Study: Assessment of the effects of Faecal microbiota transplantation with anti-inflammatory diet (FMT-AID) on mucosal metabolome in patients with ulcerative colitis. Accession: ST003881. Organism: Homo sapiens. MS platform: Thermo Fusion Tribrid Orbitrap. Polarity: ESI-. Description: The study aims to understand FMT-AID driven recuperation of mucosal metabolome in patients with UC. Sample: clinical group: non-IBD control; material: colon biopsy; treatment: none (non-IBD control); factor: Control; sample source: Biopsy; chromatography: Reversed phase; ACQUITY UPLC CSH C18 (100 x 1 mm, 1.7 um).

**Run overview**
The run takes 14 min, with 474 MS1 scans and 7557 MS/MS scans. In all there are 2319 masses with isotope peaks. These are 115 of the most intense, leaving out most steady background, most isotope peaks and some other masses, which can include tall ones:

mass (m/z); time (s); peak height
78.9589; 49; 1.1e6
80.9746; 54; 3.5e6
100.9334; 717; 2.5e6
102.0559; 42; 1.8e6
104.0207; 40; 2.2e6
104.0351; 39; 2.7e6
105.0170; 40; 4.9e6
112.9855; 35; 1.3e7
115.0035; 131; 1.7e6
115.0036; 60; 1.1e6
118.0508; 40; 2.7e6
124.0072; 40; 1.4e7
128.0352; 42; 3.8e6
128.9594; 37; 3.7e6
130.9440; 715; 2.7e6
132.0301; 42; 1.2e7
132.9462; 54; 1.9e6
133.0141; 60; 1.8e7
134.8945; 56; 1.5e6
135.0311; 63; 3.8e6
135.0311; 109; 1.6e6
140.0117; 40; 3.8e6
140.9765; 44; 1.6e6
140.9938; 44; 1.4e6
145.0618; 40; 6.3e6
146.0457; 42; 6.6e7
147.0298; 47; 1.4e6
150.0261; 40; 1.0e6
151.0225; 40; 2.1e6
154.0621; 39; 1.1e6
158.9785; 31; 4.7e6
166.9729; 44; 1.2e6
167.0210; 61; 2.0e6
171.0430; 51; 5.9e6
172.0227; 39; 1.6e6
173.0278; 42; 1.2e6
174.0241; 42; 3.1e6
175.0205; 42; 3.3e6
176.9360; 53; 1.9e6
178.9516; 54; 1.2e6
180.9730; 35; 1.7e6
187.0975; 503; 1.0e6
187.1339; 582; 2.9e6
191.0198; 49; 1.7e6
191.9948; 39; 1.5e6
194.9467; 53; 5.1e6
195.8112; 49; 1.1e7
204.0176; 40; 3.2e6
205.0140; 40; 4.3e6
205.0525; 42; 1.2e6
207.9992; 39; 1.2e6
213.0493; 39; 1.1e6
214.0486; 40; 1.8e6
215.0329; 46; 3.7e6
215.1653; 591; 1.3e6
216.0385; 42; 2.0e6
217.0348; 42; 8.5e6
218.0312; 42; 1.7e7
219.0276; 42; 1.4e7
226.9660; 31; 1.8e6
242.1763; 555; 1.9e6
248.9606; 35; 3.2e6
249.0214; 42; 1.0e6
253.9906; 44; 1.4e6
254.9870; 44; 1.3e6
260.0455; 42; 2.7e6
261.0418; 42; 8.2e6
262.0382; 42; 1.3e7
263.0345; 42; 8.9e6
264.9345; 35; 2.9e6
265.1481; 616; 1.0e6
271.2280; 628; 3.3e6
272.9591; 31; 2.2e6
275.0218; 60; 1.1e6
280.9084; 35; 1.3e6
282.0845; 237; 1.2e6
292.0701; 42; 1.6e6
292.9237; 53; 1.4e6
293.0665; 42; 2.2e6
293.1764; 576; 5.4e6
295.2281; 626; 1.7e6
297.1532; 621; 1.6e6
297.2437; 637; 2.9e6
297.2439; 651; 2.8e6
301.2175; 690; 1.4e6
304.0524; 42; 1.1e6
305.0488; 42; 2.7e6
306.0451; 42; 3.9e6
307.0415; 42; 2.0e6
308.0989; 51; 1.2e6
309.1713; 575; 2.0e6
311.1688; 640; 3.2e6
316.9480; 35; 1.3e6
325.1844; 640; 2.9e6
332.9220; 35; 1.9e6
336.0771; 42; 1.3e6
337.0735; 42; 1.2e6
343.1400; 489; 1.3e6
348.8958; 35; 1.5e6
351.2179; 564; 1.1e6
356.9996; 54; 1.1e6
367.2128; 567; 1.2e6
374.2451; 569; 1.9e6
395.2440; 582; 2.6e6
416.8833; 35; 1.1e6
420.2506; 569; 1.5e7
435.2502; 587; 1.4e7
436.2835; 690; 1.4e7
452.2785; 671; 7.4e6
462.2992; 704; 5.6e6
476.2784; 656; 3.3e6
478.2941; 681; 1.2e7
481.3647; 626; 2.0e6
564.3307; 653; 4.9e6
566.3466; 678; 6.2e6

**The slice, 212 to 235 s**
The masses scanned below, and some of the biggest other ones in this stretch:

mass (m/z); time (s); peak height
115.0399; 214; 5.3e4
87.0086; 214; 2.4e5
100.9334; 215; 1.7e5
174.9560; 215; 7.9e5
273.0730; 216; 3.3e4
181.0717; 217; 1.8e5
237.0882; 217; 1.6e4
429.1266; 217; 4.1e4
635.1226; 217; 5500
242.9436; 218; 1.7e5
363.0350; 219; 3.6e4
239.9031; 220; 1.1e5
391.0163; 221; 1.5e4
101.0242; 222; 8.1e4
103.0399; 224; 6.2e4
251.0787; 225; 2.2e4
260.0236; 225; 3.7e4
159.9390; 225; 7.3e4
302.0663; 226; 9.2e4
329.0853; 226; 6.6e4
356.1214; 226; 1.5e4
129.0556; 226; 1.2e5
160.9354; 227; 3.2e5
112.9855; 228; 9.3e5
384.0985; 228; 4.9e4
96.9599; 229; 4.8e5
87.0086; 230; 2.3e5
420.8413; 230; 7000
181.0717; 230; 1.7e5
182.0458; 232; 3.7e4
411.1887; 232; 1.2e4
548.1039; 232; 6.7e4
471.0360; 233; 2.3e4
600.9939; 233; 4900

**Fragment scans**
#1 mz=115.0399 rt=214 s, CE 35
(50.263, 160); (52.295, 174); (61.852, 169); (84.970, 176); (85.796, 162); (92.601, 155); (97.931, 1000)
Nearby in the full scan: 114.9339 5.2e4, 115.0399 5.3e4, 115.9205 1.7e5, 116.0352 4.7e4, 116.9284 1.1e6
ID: Composition C5H7O3-; not identified further. This scan alone may not settle the call. Much of the strong signal is not assigned to this ion. The spectrum may be mixed.

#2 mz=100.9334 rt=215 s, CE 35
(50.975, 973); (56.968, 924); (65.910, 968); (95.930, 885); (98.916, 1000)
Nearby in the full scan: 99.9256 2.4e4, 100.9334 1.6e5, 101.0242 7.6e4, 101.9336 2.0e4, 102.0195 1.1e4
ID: Likely inorganic or metal-containing ion.

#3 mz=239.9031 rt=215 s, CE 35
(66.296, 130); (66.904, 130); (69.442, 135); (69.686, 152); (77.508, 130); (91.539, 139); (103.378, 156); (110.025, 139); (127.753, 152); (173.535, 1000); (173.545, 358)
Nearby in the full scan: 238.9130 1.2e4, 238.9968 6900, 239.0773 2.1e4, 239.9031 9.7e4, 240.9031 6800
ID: Likely inorganic or metal-containing ion. This scan alone may not settle the call.

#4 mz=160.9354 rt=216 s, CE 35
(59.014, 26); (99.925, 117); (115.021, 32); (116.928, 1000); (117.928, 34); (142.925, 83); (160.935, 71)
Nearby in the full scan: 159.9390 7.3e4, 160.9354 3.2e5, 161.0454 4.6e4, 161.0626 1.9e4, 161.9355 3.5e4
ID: Likely inorganic or metal-containing ion.

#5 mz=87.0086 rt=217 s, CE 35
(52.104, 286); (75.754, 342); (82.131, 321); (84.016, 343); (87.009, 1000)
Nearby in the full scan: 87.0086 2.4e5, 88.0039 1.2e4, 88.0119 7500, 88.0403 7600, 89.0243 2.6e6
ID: Composition C3H3O3-; not identified further. May be an in-source fragment. Much of the strong signal is not assigned to this ion.

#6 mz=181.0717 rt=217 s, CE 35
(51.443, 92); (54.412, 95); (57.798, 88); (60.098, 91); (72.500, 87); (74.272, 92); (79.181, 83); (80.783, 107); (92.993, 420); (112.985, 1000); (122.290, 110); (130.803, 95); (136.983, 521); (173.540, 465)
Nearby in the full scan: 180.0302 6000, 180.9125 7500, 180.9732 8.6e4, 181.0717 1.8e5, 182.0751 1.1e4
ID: Best ion formula, uncertain: C6H13O6-. Much of the strong signal is not assigned to this ion.

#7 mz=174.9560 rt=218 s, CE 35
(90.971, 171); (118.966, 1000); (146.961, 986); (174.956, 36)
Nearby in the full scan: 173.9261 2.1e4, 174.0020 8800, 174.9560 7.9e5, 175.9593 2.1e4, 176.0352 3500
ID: Likely calcium adduct ion: CaC3H3O6-.

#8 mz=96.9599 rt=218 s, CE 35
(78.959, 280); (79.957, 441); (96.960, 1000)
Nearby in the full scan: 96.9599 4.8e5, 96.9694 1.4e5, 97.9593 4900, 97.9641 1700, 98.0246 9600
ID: Composition HO4S-; not identified further. May be an in-source fragment.

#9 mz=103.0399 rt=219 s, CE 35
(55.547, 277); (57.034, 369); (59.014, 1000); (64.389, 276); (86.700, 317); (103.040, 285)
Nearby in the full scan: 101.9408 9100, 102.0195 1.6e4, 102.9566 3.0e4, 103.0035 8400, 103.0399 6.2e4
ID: Composition C4H7O3-; not identified further.
Annotated peaks:
  57.034 = C3H5O-
  59.014 = C2H3O2-
  103.040 = C4H7O3- (precursor)

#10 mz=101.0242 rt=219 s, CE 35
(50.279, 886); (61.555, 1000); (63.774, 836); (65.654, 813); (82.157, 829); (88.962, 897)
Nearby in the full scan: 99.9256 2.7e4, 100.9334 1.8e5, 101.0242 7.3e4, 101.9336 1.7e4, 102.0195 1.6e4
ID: Composition C4H5O3-; not identified further. This scan alone may not settle the call. Much of the strong signal is not assigned to this ion. The spectrum may be mixed.

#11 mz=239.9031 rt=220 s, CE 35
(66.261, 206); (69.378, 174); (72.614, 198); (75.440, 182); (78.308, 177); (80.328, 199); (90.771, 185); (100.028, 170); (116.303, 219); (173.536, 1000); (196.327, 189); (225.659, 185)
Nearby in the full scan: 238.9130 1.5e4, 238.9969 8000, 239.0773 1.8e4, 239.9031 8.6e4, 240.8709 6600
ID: Likely inorganic or metal-containing ion. This scan alone may not settle the call.

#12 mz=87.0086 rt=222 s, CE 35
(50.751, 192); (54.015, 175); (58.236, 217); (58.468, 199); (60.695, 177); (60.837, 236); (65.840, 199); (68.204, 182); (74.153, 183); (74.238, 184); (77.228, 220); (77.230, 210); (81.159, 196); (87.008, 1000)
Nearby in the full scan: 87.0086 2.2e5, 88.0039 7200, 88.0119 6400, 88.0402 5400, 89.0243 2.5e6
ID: Composition C3H3O3-; not identified further. May be an in-source fragment. Much of the strong signal is not assigned to this ion.

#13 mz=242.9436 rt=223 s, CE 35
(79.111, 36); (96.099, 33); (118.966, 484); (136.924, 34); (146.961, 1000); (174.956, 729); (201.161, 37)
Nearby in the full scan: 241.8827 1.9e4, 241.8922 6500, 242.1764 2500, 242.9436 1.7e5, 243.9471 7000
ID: Likely inorganic or metal-containing ion. This scan alone may not settle the call.

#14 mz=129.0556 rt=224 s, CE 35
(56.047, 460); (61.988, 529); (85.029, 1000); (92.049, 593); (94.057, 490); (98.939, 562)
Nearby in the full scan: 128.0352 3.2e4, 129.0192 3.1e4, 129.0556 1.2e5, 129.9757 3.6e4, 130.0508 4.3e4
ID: Best ion formula, uncertain: C6H9O3-. This scan alone may not settle the call.

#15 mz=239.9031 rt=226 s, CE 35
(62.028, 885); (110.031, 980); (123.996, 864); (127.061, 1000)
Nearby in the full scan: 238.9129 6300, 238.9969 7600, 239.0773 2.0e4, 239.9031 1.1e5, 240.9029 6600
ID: Likely inorganic or metal-containing ion. This scan alone may not settle the call.

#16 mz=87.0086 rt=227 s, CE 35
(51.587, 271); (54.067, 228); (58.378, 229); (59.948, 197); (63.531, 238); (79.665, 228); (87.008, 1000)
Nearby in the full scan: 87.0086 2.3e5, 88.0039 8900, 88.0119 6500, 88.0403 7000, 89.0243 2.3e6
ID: Composition C3H3O3-; not identified further. May be an in-source fragment. Much of the strong signal is not assigned to this ion.

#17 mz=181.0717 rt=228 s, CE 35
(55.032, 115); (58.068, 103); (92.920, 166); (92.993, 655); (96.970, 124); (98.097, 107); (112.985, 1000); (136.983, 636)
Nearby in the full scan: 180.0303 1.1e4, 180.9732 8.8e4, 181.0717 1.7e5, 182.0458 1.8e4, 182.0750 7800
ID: Best ion formula, uncertain: C6H13O6-. Much of the strong signal is not assigned to this ion.

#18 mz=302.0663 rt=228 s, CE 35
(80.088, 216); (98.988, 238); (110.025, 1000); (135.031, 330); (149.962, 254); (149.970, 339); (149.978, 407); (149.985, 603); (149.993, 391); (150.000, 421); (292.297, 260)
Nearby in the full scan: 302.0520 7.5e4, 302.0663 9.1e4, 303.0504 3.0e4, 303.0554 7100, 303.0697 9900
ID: Best ion formula, uncertain: C10H13ClN5O4-. Another ion of the same compound would help confirm this.

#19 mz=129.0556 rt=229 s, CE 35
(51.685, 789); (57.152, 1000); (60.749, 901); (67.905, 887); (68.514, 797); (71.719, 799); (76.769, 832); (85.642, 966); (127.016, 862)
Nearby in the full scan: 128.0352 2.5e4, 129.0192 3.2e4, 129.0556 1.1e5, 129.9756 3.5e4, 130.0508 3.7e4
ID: Best ion formula, uncertain: C6H9O3-. This scan alone may not settle the call. Much of the strong signal is not assigned to this ion.

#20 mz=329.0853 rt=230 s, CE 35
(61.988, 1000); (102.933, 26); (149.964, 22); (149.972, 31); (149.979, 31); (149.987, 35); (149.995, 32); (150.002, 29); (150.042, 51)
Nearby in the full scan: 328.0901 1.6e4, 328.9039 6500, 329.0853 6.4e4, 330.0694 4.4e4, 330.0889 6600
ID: Unknown.

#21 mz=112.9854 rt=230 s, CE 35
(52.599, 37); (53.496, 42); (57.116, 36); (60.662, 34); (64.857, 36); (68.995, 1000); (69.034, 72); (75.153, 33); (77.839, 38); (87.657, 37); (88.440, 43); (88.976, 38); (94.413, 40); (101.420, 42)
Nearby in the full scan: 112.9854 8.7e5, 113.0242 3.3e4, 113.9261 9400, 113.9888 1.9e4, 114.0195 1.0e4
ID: [M-H]- of C2HF3O2, probably Trifluoroacetic acid, O=C(O)C(F)(F)F. Class: Carboxylic acids and derivatives.
Annotated peaks:
  68.995 = CF3-
Ranked candidates for C2HF3O2 [M-H]-:
  81% Trifluoroacetic acid, O=C(O)C(F)(F)F
  19% none of these

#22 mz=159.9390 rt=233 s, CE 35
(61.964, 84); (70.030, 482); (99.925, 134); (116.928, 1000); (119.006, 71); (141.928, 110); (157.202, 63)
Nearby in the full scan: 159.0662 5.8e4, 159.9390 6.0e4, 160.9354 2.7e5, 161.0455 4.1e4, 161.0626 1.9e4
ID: Likely inorganic or metal-containing ion.

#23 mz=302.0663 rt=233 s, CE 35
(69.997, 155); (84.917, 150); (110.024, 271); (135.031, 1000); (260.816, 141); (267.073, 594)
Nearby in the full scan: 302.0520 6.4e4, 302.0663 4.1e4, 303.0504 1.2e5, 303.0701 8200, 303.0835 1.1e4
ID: C10H13ClN5O4-; most likely C10H13N5O4 as [M+Cl]-. No structure assigned. Another ion of the same compound would help confirm this. The spectrum may be mixed.
Annotated peaks:
  110.024 = C5H4NO2-
  135.031 = C5H3N4O-

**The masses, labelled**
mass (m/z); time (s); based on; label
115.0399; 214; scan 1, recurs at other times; probably C5H7O3- (the spectrum may be mixed) (perhaps background, or a peak's tail)
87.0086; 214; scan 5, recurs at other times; probably C3H3O3- (the spectrum may be mixed) (perhaps background, or a peak's tail)
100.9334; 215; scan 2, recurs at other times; probably an inorganic or metal-containing ion (perhaps background, or a peak's tail)
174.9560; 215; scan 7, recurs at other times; probably a calcium adduct ion (perhaps background, or a peak's tail)
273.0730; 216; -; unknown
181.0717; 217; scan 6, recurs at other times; tentatively C6H13O6- (the spectrum may be mixed) (perhaps background, or a peak's tail)
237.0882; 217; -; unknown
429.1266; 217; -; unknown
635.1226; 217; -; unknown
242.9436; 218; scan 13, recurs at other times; probably an inorganic or metal-containing ion (perhaps background, or a peak's tail)
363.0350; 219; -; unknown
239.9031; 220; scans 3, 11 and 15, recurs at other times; probably an inorganic or metal-containing ion (perhaps background, or a peak's tail)
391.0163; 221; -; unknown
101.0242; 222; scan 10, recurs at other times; probably C4H5O3- (the spectrum may be mixed) (perhaps background, or a peak's tail)
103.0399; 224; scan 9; C4H7O3-
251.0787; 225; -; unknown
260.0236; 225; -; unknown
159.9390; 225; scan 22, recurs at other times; probably an inorganic or metal-containing ion (perhaps background, or a peak's tail)
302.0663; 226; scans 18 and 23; probably C10H13N5O4 [M+Cl]- (the spectrum may be mixed)
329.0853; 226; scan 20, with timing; probably [M+NO3]- of the molecule that gives 302.0663 (C10H13N5O4)
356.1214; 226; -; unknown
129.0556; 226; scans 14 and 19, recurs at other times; tentatively C6H9O3- (perhaps background, or a peak's tail)
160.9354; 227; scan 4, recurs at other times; probably an inorganic or metal-containing ion (perhaps background, or a peak's tail)
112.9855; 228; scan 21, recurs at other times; likely Trifluoroacetic acid, C2HF3O2 [M-H]-, usually a lab contaminant (perhaps background, or a peak's tail)
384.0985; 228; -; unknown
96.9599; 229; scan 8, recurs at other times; probably HO4S- (perhaps background, or a peak's tail)
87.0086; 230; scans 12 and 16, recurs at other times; probably C3H3O3- (the spectrum may be mixed) (perhaps background, or a peak's tail)
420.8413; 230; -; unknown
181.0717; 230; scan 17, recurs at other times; tentatively C6H13O6- (the spectrum may be mixed) (perhaps background, or a peak's tail)
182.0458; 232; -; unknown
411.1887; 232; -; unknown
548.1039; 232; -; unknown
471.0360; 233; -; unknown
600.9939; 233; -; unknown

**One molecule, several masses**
- At 226 s, 2 masses probably come from one molecule, C10H13N5O4: 302.0663 [M+Cl]- and 329.0853 [M+NO3]-.